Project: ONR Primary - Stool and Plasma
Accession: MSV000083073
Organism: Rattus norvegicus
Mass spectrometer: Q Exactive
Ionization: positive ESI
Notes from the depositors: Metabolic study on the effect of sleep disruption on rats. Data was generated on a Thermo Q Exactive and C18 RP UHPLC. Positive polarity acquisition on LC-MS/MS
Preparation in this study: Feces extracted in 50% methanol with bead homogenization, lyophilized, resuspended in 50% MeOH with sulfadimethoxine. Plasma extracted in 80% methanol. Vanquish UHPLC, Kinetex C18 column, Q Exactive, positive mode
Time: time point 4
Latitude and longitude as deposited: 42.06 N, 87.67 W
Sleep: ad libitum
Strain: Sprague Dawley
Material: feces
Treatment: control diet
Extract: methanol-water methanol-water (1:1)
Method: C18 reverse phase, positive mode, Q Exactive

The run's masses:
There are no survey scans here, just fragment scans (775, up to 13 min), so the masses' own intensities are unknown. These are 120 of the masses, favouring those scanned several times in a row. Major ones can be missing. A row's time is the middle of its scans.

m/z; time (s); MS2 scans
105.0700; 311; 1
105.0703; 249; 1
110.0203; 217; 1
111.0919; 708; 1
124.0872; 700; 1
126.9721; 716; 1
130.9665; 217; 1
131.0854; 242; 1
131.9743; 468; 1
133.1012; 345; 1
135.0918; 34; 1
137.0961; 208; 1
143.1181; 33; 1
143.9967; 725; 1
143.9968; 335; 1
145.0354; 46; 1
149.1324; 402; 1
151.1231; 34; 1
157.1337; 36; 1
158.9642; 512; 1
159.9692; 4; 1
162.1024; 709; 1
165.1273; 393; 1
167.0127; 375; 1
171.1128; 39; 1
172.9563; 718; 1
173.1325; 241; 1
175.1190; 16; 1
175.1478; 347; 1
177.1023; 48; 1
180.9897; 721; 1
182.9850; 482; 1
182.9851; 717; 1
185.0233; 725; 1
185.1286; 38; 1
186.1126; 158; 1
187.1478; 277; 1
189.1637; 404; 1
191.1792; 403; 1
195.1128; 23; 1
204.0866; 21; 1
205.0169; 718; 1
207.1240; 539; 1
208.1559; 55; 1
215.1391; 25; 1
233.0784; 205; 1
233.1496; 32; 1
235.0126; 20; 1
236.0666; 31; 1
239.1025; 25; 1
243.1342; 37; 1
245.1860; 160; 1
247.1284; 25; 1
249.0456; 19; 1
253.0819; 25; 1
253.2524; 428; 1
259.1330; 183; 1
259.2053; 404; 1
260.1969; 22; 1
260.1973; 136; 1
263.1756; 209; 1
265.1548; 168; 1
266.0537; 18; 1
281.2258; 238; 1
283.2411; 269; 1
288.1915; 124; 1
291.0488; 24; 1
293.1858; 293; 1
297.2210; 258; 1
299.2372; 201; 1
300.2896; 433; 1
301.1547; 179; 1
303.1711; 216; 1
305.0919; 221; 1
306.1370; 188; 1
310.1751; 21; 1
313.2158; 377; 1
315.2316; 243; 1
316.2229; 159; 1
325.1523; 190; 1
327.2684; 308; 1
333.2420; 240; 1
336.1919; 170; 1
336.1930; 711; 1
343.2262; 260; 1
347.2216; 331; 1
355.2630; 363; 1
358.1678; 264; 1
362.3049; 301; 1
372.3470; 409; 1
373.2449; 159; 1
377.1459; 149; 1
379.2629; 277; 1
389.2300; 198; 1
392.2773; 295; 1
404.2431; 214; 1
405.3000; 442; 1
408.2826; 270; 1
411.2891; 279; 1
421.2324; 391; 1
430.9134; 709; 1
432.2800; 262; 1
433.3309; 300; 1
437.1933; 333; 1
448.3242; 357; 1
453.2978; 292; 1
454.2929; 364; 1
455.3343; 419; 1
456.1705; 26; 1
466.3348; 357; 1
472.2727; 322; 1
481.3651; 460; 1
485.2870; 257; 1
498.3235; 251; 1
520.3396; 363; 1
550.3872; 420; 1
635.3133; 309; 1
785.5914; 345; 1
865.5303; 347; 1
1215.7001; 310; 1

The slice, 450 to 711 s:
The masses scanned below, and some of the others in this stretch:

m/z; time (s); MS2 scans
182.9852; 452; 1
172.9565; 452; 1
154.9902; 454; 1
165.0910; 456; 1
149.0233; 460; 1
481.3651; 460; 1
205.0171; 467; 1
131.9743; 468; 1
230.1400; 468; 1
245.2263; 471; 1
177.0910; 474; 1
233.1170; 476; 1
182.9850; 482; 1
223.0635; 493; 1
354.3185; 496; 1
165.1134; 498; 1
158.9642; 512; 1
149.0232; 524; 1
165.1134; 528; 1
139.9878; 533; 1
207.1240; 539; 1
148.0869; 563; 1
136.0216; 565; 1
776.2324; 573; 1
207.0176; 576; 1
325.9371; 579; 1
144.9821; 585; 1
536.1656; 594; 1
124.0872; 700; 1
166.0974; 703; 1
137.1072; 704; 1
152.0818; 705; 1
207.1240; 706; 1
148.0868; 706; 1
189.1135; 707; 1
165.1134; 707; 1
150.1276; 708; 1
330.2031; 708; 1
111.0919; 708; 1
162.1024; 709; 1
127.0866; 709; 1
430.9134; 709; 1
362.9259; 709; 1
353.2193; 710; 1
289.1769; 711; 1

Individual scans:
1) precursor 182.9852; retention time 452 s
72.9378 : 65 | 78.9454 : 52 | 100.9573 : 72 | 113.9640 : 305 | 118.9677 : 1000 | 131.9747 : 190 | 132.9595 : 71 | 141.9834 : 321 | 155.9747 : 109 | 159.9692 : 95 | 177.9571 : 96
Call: Reads as inorganic or metal-containing ion. (p = 0.80)

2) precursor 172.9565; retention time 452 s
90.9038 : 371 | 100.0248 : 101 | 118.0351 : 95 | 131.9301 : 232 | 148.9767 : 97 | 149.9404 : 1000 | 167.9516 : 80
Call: Reads as inorganic or metal-containing ion. (p = 0.80)

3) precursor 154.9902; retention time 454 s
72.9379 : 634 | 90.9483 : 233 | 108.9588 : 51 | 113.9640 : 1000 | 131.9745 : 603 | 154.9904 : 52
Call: Reads as inorganic or metal-containing ion. (p = 0.80)

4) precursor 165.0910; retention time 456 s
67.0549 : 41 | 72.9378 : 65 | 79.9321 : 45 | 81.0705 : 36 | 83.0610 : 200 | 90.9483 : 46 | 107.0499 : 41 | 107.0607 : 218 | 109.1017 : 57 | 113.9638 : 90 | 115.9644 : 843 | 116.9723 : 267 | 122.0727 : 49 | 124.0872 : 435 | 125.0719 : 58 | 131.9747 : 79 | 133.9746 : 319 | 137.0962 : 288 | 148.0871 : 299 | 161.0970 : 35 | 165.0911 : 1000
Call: Tentative composition C10H13O2+.

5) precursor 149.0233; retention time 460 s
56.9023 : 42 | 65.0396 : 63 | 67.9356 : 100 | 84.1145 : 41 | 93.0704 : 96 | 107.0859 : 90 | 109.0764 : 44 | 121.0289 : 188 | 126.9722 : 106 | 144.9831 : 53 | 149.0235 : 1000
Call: Tentative composition C8H5O3+.

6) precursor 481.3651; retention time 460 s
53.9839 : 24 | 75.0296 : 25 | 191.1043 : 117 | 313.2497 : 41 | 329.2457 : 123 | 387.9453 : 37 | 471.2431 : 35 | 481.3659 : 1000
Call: Tentative composition C30H50NaO3+. (p = 0.71).
Annotated peaks:
- m/z 481.3659 C30H50NaO3+ precursor
- m/z 329.2457 C20H34NaO2+ loss of C10H16O
- m/z 191.1043 C10H16NaO2+

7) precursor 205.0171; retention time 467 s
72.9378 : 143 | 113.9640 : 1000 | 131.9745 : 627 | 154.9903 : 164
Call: Reads as inorganic or metal-containing ion. (p = 0.80)

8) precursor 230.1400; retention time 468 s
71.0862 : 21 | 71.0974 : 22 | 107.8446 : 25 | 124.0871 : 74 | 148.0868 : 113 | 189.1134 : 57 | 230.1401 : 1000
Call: Ion formula C12H16N5+; adduct and structure open. (p = 1.00).
Annotated peaks:
- m/z 230.1401 C12H16N5+ precursor
- m/z 189.1134 C10H13N4+ loss of C2H3N
- m/z 148.0868 C8H10N3+ loss of C4H6N2
- m/z 124.0871 C6H10N3+ loss of C6H6N2
- m/z 71.0862 C5H11+ loss of C7H5N5

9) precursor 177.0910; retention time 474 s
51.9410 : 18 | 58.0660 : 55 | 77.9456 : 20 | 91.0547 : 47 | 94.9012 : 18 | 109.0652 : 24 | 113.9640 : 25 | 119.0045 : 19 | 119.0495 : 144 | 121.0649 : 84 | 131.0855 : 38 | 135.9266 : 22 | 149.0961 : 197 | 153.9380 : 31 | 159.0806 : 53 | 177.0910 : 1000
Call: Ion formula C11H13O2+; adduct and structure open. (p = 1.00).
Annotated peaks:
- m/z 177.0910 C11H13O2+ precursor
- m/z 159.0806 C11H11O+ loss of H2O
- m/z 149.0961 C10H13O+ loss of CO
- m/z 131.0855 C10H11+ loss of CH2O2
- m/z 121.0649 C8H9O+ loss of C3H4O
- m/z 119.0495 C8H7O+ loss of C3H6O
- m/z 109.0652 C7H9O+ loss of C4H4O
- m/z 91.0547 C7H7+ loss of C4H6O2

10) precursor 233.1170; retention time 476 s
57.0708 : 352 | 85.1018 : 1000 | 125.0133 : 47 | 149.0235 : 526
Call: Ion formula C14H17O3+; adduct and structure open. (p = 0.99). Class: Benzene and substituted derivatives.
Chance of each structure for C14H18O4 [M+H-H2O]+:
- 2-(4-methylpentoxycarbonyl)benzoic acid, CC(C)CCCOC(=O)c1ccccc1C(=O)O, p=7%
- 2-(3-methylpentoxycarbonyl)benzoic acid, CCC(C)CCOC(=O)c1ccccc1C(=O)O, p=3%
- other, p=90%
Annotated peaks:
- m/z 149.0235 C8H5O3+ loss of C6H12
- m/z 85.1018 C6H13+ loss of C8H4O3
- m/z 57.0708 C4H9+ loss of C10H8O3

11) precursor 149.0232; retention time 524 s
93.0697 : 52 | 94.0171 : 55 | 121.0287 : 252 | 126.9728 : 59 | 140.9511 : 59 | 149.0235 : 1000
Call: Ion formula C8H5O3+; adduct and structure open. (p = 0.97).
Annotated peaks:
- m/z 149.0235 C8H5O3+ precursor
- m/z 121.0287 C7H5O2+ loss of CO

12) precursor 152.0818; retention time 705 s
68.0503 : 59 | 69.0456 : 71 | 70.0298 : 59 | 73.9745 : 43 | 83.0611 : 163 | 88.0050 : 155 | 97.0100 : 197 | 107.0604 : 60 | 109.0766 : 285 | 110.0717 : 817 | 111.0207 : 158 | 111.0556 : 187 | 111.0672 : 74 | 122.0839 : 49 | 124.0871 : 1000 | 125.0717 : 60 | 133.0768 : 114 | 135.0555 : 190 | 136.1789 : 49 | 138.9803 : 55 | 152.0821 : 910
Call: Ion formula C7H10N3O+; adduct and structure open. (p = 1.00).
Annotated peaks:
- m/z 152.0821 C7H10N3O+ precursor
- m/z 135.0555 C7H7N2O+ loss of NH3
- m/z 125.0717 C6H9N2O+ loss of HCN
- m/z 124.0871 C6H10N3+ loss of CO
- m/z 111.0556 C5H7N2O+ loss of C2H3N
- m/z 110.0717 C5H8N3+ loss of C2H2O
- m/z 109.0766 C6H9N2+ loss of HNCO
- m/z 107.0604 C6H7N2+ loss of CH3NO
- m/z 83.0611 C4H7N2+ loss of C3H3NO
- m/z 70.0298 C3H4NO+ loss of C4H6N2
- m/z 69.0456 C3H5N2+ loss of C4H5NO
- m/z 68.0503 C4H6N+ loss of C3H4N2O

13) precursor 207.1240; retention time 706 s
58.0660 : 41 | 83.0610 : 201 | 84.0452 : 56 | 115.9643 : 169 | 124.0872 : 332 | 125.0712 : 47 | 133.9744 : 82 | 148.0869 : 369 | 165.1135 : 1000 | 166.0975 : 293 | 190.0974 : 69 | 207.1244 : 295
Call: Ion formula C10H15N4O+; adduct and structure open. (p = 0.95).
Annotated peaks:
- m/z 207.1244 C10H15N4O+ precursor
- m/z 190.0974 C10H12N3O+ loss of NH3
- m/z 166.0975 C8H12N3O+ loss of C2H3N
- m/z 165.1135 C8H13N4+ loss of C2H2O
- m/z 148.0869 C8H10N3+ loss of C2H5NO
- m/z 125.0712 C6H9N2O+ loss of C4H6N2
- m/z 124.0872 C6H10N3+ loss of C4H5NO
- m/z 84.0452 C4H6NO+ loss of C6H9N3
- m/z 83.0610 C4H7N2+ loss of C6H8N2O
- m/z 58.0660 C3H8N+ loss of C7H7N3O

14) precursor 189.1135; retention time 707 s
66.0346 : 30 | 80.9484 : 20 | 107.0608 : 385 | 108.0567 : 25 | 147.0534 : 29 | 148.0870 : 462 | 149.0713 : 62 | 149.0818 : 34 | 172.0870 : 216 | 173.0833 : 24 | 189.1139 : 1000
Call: Ion formula C10H13N4+; adduct and structure open. (p = 0.99).
Annotated peaks:
- m/z 189.1139 C10H13N4+ precursor
- m/z 173.0833 C9H9N4+ loss of CH4
- m/z 172.0870 C10H10N3+ loss of NH3
- m/z 149.0818 C7H9N4+ loss of C3H4
- m/z 148.0870 C8H10N3+ loss of C2H3N
- m/z 108.0567 C5H6N3+ loss of C5H7N
- m/z 107.0608 C6H7N2+ loss of C4H6N2
- m/z 66.0346 C4H4N+ loss of C6H9N3

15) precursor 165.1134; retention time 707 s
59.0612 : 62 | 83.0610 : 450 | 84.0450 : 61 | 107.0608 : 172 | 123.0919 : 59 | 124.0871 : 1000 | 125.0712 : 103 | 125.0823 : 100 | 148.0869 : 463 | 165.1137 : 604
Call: Ion formula C8H13N4+; adduct and structure open. (p = 1.00).
Annotated peaks:
- m/z 165.1137 C8H13N4+ precursor
- m/z 148.0869 C8H10N3+ loss of NH3
- m/z 125.0823 C5H9N4+ loss of C3H4
- m/z 124.0871 C6H10N3+ loss of C2H3N
- m/z 123.0919 C7H11N2+ loss of CH2N2
- m/z 107.0608 C6H7N2+ loss of C2H6N2
- m/z 83.0610 C4H7N2+ loss of C4H6N2
- m/z 59.0612 C2H7N2+ loss of C6H6N2

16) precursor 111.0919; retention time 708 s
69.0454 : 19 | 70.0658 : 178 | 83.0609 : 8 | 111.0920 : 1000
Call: Ion formula C6H11N2+; adduct and structure open. (p = 1.00).
Annotated peaks:
- m/z 111.0920 C6H11N2+ precursor
- m/z 83.0609 C4H7N2+ loss of C2H4
- m/z 70.0658 C4H8N+ loss of C2H3N
- m/z 69.0454 C3H5N2+ loss of C3H6

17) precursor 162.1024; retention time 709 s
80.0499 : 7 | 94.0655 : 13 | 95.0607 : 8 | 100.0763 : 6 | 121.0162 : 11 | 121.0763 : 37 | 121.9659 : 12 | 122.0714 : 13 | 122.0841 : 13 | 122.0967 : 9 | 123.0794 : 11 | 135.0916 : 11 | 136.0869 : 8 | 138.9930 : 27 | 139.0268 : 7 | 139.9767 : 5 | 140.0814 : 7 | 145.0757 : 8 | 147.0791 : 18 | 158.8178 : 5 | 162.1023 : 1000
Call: Ion formula C9H12N3+; adduct and structure open. (p = 1.00).
Annotated peaks:
- m/z 162.1023 C9H12N3+ precursor
- m/z 147.0791 C8H9N3+•
- m/z 145.0757 C9H9N2+ loss of NH3
- m/z 136.0869 C7H10N3+ loss of C2H2
- m/z 135.0916 C8H11N2+ loss of HCN
- m/z 123.0794 C6H9N3+•
- m/z 122.0967 C8H12N+ loss of CN2
- m/z 122.0841 C7H10N2+•
- m/z 122.0714 C6H8N3+ loss of C3H4
- m/z 121.0763 C7H9N2+ loss of C2H3N
- m/z 95.0607 C5H7N2+ loss of C4H5N
- m/z 94.0655 C6H8N+ loss of C3H4N2
- m/z 80.0499 C5H6N+ loss of C4H6N2

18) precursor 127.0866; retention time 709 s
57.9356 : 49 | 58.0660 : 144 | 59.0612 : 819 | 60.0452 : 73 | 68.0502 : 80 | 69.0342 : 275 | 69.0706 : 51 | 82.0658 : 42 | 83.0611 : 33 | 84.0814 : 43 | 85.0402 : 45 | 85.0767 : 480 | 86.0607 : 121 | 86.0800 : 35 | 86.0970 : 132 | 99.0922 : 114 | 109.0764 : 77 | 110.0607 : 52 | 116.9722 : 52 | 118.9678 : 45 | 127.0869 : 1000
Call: Likely formula C6H10N2O ([M+H]+, ion C6H11N2O+). (p = 0.92).
Chance of each structure for C6H10N2O [M+H]+:
- 2,4-dimethyl-4,5-dihydro-1H-pyrimidin-6-one, CC1=NC(C)CC(=O)N1, p=45%
- 2-methyl-1,4,5,6-tetrahydro-1,3-diazepin-7-one, CC1=NCCCC(=O)N1, p=6%
- other, p=49%
Annotated peaks:
- m/z 127.0869 C6H11N2O+ precursor
- m/z 110.0607 C6H8NO+ loss of NH3
- m/z 109.0764 C6H9N2+ loss of H2O
- m/z 99.0922 C5H11N2+ loss of CO
- m/z 86.0607 C4H8NO+ loss of C2H3N
- m/z 85.0767 C4H9N2+ loss of C2H2O
- m/z 85.0402 C3H5N2O+ loss of C3H6
- m/z 84.0814 C5H10N+ loss of HNCO
- m/z 83.0611 C4H7N2+ loss of C2H4O
- m/z 82.0658 C5H8N+ loss of CH3NO
- m/z 69.0706 C5H9+ loss of CH2N2O
- m/z 69.0342 C4H5O+ loss of C2H6N2
- m/z 68.0502 C4H6N+ loss of C2H5NO
- m/z 60.0452 C2H6NO+ loss of C4H5N
- m/z 59.0612 C2H7N2+ loss of C4H4O
- m/z 58.0660 C3H8N+ loss of C3H3NO

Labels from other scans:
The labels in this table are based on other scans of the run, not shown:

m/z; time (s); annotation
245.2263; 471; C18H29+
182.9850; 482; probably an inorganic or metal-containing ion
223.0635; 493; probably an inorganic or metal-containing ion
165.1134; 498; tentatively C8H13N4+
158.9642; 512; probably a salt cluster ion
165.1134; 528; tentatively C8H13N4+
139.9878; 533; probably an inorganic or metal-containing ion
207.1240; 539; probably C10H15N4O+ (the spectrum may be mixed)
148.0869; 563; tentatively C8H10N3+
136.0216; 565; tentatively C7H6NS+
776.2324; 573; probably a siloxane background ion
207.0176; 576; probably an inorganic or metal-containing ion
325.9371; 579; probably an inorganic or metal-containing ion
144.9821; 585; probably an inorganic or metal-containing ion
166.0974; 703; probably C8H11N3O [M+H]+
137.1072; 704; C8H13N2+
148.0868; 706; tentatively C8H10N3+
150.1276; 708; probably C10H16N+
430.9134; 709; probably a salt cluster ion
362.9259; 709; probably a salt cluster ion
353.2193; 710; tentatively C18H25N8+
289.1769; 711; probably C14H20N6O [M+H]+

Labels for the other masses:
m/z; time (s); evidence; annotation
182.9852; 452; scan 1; probably an inorganic or metal-containing ion
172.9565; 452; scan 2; probably an inorganic or metal-containing ion
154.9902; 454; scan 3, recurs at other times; probably an inorganic or metal-containing ion (perhaps background, or a peak's tail)
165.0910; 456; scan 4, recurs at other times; tentatively C10H13O2+ (perhaps background, or a peak's tail)
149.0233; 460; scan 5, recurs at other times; tentatively C8H5O3+ (perhaps background, or a peak's tail)
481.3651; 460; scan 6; tentatively C30H50NaO3+
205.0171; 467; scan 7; probably an inorganic or metal-containing ion
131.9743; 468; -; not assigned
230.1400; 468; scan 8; C12H16N5+
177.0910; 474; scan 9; C11H13O2+
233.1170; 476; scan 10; C14H17O3+
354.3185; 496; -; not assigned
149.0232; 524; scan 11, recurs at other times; C8H5O3+ (perhaps background, or a peak's tail)
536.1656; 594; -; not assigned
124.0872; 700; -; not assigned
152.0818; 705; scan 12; C7H10N3O+
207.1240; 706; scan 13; C10H15N4O+
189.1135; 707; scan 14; C10H13N4+
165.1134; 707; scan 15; C8H13N4+
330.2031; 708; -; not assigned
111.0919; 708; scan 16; C6H11N2+
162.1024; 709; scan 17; C9H12N3+
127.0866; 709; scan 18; probably C6H10N2O [M+H]+